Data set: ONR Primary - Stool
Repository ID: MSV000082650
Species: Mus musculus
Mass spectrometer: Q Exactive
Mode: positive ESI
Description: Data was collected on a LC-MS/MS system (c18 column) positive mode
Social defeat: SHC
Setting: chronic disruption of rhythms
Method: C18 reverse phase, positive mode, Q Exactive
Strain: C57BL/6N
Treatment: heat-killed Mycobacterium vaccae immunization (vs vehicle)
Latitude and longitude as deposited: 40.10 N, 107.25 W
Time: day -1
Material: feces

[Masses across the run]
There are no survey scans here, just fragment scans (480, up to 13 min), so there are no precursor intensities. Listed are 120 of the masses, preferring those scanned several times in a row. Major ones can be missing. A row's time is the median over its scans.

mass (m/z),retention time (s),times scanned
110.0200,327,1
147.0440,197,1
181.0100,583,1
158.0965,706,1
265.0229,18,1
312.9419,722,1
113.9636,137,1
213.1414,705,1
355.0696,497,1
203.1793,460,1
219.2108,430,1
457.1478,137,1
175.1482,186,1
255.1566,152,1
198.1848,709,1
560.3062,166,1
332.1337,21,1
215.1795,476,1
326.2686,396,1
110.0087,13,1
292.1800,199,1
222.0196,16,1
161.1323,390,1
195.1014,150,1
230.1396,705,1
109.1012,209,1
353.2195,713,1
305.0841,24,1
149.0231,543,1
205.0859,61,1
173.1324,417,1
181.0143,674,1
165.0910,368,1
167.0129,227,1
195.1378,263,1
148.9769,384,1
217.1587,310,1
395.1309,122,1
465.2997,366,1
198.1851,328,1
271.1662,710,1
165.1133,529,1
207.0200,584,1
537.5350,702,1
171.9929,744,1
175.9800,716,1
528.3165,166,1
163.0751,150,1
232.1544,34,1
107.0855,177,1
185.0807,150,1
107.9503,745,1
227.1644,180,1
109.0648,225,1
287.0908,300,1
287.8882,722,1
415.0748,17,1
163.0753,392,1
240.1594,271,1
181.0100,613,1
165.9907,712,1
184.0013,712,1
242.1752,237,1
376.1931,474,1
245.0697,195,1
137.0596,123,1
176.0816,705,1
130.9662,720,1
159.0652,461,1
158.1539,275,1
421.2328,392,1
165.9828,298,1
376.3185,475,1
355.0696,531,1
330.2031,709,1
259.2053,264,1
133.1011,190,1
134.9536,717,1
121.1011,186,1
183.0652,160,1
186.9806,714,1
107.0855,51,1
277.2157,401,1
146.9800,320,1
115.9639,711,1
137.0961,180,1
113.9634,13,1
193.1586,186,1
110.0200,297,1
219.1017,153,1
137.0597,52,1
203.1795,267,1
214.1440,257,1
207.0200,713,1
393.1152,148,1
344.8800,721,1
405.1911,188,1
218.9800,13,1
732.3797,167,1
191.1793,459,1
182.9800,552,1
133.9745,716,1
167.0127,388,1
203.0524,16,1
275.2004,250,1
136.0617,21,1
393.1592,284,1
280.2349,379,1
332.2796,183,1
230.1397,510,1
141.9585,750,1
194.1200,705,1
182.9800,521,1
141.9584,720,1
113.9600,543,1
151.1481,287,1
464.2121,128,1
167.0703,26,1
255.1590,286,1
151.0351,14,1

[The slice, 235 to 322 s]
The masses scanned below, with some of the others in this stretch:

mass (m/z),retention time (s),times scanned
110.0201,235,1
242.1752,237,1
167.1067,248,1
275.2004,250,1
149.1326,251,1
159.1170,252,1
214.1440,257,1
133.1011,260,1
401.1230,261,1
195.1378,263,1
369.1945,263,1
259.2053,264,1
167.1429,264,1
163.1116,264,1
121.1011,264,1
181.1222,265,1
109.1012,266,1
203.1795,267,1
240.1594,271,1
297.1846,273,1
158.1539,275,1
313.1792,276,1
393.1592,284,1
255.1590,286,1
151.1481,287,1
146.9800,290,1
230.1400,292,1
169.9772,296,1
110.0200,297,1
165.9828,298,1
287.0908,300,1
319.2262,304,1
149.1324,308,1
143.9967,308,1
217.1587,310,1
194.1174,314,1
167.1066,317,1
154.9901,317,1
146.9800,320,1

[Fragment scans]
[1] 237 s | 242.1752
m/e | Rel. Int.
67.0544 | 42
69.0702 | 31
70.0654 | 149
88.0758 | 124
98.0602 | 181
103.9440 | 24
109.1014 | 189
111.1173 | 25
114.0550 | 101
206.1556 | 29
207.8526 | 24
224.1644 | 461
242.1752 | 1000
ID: The ion is C13H24NO3+.
Peaks:
- 67.0544 C5H7+
- 69.0702 C5H9+
- 70.0654 C4H8N+
- 88.0758 C4H10NO+
- 98.0602 C5H8NO+
- 109.1014 C8H13+
- 111.1173 C8H15+
- 114.0550 C5H8NO2+
- 224.1644 C13H22NO2+
- 242.1752 precursor

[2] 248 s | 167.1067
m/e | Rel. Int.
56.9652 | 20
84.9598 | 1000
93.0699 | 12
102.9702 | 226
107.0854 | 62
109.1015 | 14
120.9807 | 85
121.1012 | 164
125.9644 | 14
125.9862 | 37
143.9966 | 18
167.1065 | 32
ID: Best ion formula, uncertain: C10H15O2+. Some main peaks are unassigned, so the spectrum may be mixed.

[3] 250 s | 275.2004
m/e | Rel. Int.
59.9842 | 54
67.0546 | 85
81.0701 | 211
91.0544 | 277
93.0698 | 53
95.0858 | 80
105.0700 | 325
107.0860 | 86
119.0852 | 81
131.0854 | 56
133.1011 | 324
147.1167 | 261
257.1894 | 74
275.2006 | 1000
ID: The ion is C18H27O2+.
Peaks:
- 67.0546 C5H7+
- 81.0701 C6H9+
- 91.0544 C7H7+
- 93.0698 C7H9+
- 95.0858 C7H11+
- 105.0700 C8H9+
- 107.0860 C8H11+
- 119.0852 C9H11+
- 131.0854 C10H11+
- 133.1011 C10H13+
- 147.1167 C11H15+
- 257.1894 C18H25O+
- 275.2006 precursor

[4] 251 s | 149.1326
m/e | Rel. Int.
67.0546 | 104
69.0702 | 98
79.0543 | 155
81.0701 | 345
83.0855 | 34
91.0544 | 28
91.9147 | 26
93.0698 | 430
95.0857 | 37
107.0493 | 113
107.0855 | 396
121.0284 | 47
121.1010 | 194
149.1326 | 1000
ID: The ion is C11H17+.
Peaks:
- 67.0546 C5H7+
- 69.0702 C5H9+
- 79.0543 C6H7+
- 81.0701 C6H9+
- 83.0855 C6H11+
- 91.0544 C7H7+
- 93.0698 C7H9+
- 95.0857 C7H11+
- 107.0855 C8H11+
- 121.1010 C9H13+
- 149.1326 precursor

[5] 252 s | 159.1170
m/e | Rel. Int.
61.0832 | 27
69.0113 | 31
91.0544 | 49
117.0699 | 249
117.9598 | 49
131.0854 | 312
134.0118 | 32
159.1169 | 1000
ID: The ion is C12H15+.
Peaks:
- 91.0544 C7H7+
- 117.0699 C9H9+
- 131.0854 C10H11+
- 159.1169 precursor

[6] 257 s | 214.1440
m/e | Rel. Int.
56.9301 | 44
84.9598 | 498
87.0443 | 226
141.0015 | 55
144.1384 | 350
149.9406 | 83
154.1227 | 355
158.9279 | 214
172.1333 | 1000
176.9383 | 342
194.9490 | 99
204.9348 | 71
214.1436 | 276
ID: Best ion formula, uncertain: C11H20NO3+.
Peaks:
- 87.0443 C4H7O2+
- 144.1384 C8H18NO+
- 154.1227 C9H16NO+
- 172.1333 C9H18NO2+
- 214.1436 precursor

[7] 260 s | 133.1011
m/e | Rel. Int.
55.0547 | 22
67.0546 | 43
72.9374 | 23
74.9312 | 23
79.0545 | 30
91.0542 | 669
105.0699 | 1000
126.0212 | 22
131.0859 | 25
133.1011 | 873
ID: The ion is C10H13+.
Peaks:
- 67.0546 C5H7+
- 91.0542 C7H7+
- 105.0699 C8H9+
- 133.1011 precursor

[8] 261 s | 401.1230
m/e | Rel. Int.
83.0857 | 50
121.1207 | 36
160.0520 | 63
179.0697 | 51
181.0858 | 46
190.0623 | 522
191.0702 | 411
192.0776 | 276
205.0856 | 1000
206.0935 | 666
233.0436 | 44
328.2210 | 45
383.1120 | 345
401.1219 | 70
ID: Likely formula C21H20O8 ([M+H]+, ion C21H21O8+).
Peaks:
- 83.0857 C6H11+
- 179.0697 C10H11O3+
- 181.0858 C10H13O3+
- 190.0623 C11H10O3+•
- 191.0702 C11H11O3+
- 192.0776 C11H12O3+•
- 205.0856 C12H13O3+
- 206.0935 C12H14O3+•
- 233.0436 C12H9O5+
- 383.1120 C21H19O7+
- 401.1219 precursor

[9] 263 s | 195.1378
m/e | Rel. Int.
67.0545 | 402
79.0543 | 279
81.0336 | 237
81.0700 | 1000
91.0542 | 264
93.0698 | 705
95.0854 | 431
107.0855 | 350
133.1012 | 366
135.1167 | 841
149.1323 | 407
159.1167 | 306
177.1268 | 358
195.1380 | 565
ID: The ion is C12H19O2+.
Peaks:
- 67.0545 C5H7+
- 79.0543 C6H7+
- 81.0336 C5H5O+
- 81.0700 C6H9+
- 91.0542 C7H7+
- 93.0698 C7H9+
- 95.0854 C7H11+
- 107.0855 C8H11+
- 133.1012 C10H13+
- 135.1167 C10H15+
- 149.1323 C11H17+
- 159.1167 C12H15+
- 177.1268 C12H17O+
- 195.1380 precursor

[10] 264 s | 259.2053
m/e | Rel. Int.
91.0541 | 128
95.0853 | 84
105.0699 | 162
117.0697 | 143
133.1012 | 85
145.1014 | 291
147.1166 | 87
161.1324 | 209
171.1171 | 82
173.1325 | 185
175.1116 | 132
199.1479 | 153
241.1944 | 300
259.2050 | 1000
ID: The ion is C18H27O+.
Peaks:
- 91.0541 C7H7+
- 95.0853 C7H11+
- 105.0699 C8H9+
- 117.0697 C9H9+
- 133.1012 C10H13+
- 145.1014 C11H13+
- 147.1166 C11H15+
- 161.1324 C12H17+
- 171.1171 C13H15+
- 173.1325 C13H17+
- 175.1116 C12H15O+
- 199.1479 C15H19+
- 241.1944 C18H25+
- 259.2050 precursor

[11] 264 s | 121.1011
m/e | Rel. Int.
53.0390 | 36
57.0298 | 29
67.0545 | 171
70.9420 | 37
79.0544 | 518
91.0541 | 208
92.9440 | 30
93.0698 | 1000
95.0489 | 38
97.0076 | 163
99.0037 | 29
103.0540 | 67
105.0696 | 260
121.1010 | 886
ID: The ion is C9H13+. Possibly formed in the source.
Peaks:
- 67.0545 C5H7+
- 79.0544 C6H7+
- 91.0541 C7H7+
- 93.0698 C7H9+
- 105.0696 C8H9+
- 121.1010 precursor

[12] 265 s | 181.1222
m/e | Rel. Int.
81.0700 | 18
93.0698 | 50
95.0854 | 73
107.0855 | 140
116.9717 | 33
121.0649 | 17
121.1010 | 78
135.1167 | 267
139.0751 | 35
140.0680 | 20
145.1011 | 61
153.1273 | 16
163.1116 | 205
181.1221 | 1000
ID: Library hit: Dihydroactinidiolide; C11H16O2; [M+H]+; CC1(C)CCCC2(C)OC(=O)C=C12.
Peaks:
- 81.0700 C6H9+
- 93.0698 C7H9+
- 95.0854 C7H11+
- 107.0855 C8H11+
- 121.1010 C9H13+
- 135.1167 C10H15+
- 139.0751 C8H11O2+
- 145.1011 C11H13+
- 153.1273 C10H17O+
- 163.1116 C11H15O+
- 181.1221 precursor

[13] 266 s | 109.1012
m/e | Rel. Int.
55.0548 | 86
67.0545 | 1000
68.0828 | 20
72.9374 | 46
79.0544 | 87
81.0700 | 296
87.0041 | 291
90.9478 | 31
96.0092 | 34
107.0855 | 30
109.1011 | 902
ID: The ion is C8H13+.
Peaks:
- 55.0548 C4H7+
- 67.0545 C5H7+
- 79.0544 C6H7+
- 81.0700 C6H9+
- 109.1011 precursor

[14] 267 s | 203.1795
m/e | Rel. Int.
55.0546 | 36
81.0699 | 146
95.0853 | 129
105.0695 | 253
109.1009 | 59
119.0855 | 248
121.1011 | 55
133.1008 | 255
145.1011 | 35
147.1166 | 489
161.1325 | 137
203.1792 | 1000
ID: The ion is C15H23+.
Peaks:
- 55.0546 C4H7+
- 81.0699 C6H9+
- 95.0853 C7H11+
- 105.0695 C8H9+
- 109.1009 C8H13+
- 119.0855 C9H11+
- 121.1011 C9H13+
- 133.1008 C10H13+
- 145.1011 C11H13+
- 147.1166 C11H15+
- 161.1325 C12H17+
- 203.1792 precursor

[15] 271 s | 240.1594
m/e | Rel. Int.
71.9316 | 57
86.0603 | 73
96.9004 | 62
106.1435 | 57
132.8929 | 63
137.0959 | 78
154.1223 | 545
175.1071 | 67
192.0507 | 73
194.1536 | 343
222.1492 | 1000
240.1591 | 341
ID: The ion is C13H22NO3+.
Peaks:
- 86.0603 C4H8NO+
- 137.0959 C9H13O+
- 154.1223 C9H16NO+
- 194.1536 C12H20NO+
- 222.1492 C13H20NO2+
- 240.1591 precursor

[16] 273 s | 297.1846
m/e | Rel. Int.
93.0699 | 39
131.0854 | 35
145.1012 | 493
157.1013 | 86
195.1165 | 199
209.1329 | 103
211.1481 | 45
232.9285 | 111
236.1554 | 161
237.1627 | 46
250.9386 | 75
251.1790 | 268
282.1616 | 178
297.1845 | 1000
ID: The ion is C20H25O2+.
Peaks:
- 93.0699 C7H9+
- 131.0854 C10H11+
- 145.1012 C11H13+
- 157.1013 C12H13+
- 195.1165 C15H15+
- 209.1329 C16H17+
- 211.1481 C16H19+
- 236.1554 C18H20+•
- 251.1790 C19H23+
- 282.1616 C19H22O2+•
- 297.1845 precursor

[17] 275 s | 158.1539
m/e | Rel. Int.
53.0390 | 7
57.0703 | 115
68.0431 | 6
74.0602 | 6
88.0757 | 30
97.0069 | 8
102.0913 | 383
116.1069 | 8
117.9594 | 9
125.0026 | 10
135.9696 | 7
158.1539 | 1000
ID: Likely formula C9H19NO ([M+H]+, ion C9H20NO+).
Peaks:
- 57.0703 C4H9+
- 88.0757 C4H10NO+
- 102.0913 C5H12NO+
- 158.1539 precursor

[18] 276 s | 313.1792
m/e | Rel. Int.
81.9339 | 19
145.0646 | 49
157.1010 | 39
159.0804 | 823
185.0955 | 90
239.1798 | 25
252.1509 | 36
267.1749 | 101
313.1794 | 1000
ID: The ion is C20H25O3+.
Peaks:
- 145.0646 C10H9O+
- 157.1010 C12H13+
- 159.0804 C11H11O+
- 185.0955 C13H13O+
- 267.1749 C19H23O+
- 313.1794 precursor

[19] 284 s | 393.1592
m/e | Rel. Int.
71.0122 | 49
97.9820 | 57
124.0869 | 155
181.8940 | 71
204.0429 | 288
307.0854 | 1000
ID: Fragments with one fitting formula: 124.0869 C6H10N3+. Ranked ion formulas (unconfirmed): C18H25N4O4S+, score 0.44.

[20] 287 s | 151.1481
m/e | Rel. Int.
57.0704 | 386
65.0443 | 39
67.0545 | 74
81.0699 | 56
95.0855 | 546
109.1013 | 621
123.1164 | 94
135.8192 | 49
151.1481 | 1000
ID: The ion is C11H19+.
Peaks:
- 57.0704 C4H9+
- 67.0545 C5H7+
- 81.0699 C6H9+
- 95.0855 C7H11+
- 109.1013 C8H13+
- 123.1164 C9H15+
- 151.1481 precursor

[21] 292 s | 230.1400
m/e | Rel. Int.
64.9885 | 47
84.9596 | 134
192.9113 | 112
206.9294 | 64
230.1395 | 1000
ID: Best ion formula, uncertain: C12H16N5+. A better scan would help confirm this.

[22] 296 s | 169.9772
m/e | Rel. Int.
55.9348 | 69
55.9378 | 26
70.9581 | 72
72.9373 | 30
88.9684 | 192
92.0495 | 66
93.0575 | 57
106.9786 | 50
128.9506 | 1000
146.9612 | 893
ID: Likely inorganic or metal-containing ion.

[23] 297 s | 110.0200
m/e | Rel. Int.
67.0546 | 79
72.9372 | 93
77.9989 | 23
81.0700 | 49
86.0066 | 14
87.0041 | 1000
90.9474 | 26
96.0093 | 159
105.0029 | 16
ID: Likely inorganic or metal-containing ion. A better scan would help confirm this.

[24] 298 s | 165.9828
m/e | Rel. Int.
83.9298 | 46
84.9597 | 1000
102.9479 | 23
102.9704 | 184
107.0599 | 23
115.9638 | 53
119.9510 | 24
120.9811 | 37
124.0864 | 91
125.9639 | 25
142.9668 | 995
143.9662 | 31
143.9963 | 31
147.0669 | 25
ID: Likely inorganic or metal-containing ion.

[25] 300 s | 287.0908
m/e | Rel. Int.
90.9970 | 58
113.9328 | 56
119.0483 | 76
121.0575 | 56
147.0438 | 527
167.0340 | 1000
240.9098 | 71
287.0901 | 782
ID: [M+H]+ of C16H14O5; best candidate, uncertain: Sakuranetin, COc1cc(O)c2c(c1)OC(c1ccc(O)cc1)CC2=O. Class: Flavonoids.
Peaks:
- 119.0483 C8H7O+
- 147.0438 C9H7O2+
- 167.0340 C8H7O4+
- 287.0901 precursor
Candidates for C16H14O5 [M+H]+, with the chance of each:
- 0.52 Sakuranetin, COc1cc(O)c2c(c1)OC(c1ccc(O)cc1)CC2=O
- 0.48 other

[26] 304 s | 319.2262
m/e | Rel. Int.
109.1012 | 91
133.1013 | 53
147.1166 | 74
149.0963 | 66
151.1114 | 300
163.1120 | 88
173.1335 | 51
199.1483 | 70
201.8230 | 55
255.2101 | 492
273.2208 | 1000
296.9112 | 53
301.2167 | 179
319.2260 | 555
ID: Likely formula C20H30O3 ([M+H]+, ion C20H31O3+). Class: Prenol lipids.
Peaks:
- 109.1012 C8H13+
- 133.1013 C10H13+
- 147.1166 C11H15+
- 149.0963 C10H13O+
- 151.1114 C10H15O+
- 163.1120 C11H15O+
- 199.1483 C15H19+
- 255.2101 C19H27+
- 273.2208 C19H29O+
- 301.2167 C20H29O2+
- 319.2260 precursor
Candidates, with the chance of each:
- 0.12 Isosteviol, CC12CCC3C(CCC4C(C)(C(=O)O)CCCC34C)(CC1=O)C2 as [M+H]+
- 0.09 Steviol, C=C1CC23CCC4C(C)(C(=O)O)CCCC4(C)C2CCC1(O)C3 as [M+H]+
- 0.07 C=C1CCC2C(C)(C(=O)O)CCCC2(C)C1CCC(=CCO)CO as [M+H-H2O]+
- 0.05 CC(C)C1=CC2(O)CCC3C(C)(C)CCCC34C(=O)OC24CC1 as [M+H]+
- 0.67 other

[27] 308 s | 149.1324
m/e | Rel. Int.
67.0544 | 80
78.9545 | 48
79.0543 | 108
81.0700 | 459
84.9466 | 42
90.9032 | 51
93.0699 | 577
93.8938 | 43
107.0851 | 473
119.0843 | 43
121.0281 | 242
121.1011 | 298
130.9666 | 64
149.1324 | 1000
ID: The ion is C11H17+.
Peaks:
- 67.0544 C5H7+
- 79.0543 C6H7+
- 81.0700 C6H9+
- 93.0699 C7H9+
- 107.0851 C8H11+
- 121.1011 C9H13+
- 149.1324 precursor

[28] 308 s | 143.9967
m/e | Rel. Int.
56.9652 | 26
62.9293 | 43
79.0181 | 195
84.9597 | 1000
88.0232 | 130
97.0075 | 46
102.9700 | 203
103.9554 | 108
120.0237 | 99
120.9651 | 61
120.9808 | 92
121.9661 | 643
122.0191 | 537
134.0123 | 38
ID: Likely inorganic or metal-containing ion.

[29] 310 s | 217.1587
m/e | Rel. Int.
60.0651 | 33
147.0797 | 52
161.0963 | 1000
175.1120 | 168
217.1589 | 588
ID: The ion is C15H21O+.
Peaks:
- 147.0797 C10H11O+
- 161.0963 C11H13O+
- 175.1120 C12H15O+
- 217.1589 precursor

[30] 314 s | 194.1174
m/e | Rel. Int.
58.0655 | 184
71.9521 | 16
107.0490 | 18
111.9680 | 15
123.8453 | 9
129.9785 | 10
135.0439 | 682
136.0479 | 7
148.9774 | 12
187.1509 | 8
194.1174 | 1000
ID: [M]+ of C11H16NO2; best candidate, uncertain: (4-carboxyphenyl)methyl-trimethylazanium, C[N+](C)(C)Cc1ccc(C(=O)O)cc1.
Peaks:
- 58.0655 C3H8N+
- 135.0439 C8H7O2+
- 194.1174 precursor
Candidates for C11H16NO2 [M]+, with the chance of each:
- 0.58 (4-carboxyphenyl)methyl-trimethylazanium, C[N+](C)(C)Cc1ccc(C(=O)O)cc1
- 0.06 (3-carboxyphenyl)methyl-trimethylazanium, C[N+](C)(C)Cc1cccc(C(=O)O)c1
- 0.36 other

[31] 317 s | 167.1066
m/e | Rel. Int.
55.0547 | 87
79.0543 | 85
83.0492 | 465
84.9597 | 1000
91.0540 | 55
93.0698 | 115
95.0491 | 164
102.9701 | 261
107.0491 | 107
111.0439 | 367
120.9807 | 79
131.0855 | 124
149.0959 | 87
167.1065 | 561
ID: Likely formula C10H14O2 ([M+H]+, ion C10H15O2+).
Peaks:
- 55.0547 C4H7+
- 79.0543 C6H7+
- 83.0492 C5H7O+
- 91.0540 C7H7+
- 93.0698 C7H9+
- 95.0491 C6H7O+
- 107.0491 C7H7O+
- 111.0439 C6H7O2+
- 131.0855 C10H11+
- 149.0959 C10H13O+
- 167.1065 precursor
Candidates for C10H14O2 [M+H]+, with the chance of each:
- 0.07 5-pentylfuran-3-carbaldehyde, CCCCCc1cc(C=O)co1
- 0.03 3-Hydroxy-5-isopropenyl-2-methyl-2-cyclohexen-1-one, C=C(C)C1CC(=O)C(C)=C(O)C1
- 0.90 other

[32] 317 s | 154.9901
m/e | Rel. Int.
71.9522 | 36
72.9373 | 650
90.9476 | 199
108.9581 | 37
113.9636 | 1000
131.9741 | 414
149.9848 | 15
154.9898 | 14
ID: Likely inorganic or metal-containing ion.

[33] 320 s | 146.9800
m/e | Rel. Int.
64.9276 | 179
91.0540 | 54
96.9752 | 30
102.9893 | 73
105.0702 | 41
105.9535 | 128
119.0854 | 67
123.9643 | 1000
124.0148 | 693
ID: Likely inorganic or metal-containing ion. A better scan would help confirm this.

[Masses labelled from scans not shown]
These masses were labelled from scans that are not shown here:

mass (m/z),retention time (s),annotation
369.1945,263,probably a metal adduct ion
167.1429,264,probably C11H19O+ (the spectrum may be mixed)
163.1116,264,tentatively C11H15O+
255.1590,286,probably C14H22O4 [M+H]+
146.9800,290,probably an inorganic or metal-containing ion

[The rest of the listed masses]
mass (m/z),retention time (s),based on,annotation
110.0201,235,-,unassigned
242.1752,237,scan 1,C13H24NO3+
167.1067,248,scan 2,tentatively C10H15O2+ (the spectrum may be mixed)
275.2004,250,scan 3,C18H27O2+
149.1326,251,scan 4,C11H17+
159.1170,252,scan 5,C12H15+
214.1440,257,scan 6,tentatively C11H20NO3+
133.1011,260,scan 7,C10H13+
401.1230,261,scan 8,probably C21H20O8 [M+H]+
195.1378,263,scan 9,C12H19O2+
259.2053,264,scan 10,C18H27O+
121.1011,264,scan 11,C9H13+
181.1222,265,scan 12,"putatively Dihydroactinidiolide, C11H16O2 [M+H]+"
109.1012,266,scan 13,C8H13+
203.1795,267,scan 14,C15H23+
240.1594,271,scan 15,C13H22NO3+
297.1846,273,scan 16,C20H25O2+
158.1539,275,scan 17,probably C9H19NO [M+H]+
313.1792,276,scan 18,C20H25O3+
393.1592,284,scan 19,unassigned
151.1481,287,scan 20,C11H19+
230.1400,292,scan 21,tentatively C12H16N5+
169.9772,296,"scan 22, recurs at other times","probably an inorganic or metal-containing ion (perhaps background, or a peak's tail)"
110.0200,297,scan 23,probably an inorganic or metal-containing ion
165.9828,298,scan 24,probably an inorganic or metal-containing ion
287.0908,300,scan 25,"tentatively Sakuranetin, C16H14O5 [M+H]+"
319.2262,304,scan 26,probably C20H30O3 [M+H]+
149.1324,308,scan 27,C11H17+
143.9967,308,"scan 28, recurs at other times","probably an inorganic or metal-containing ion (perhaps background, or a peak's tail)"
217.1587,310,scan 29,C15H21O+
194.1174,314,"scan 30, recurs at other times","tentatively (4-carboxyphenyl)methyl-trimethylazanium, C11H16NO2 [M]+, usually a lab contaminant (perhaps background, or a peak's tail)"
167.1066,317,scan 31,probably C10H14O2 [M+H]+
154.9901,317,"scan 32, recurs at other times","probably an inorganic or metal-containing ion (perhaps background, or a peak's tail)"
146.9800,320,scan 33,probably an inorganic or metal-containing ion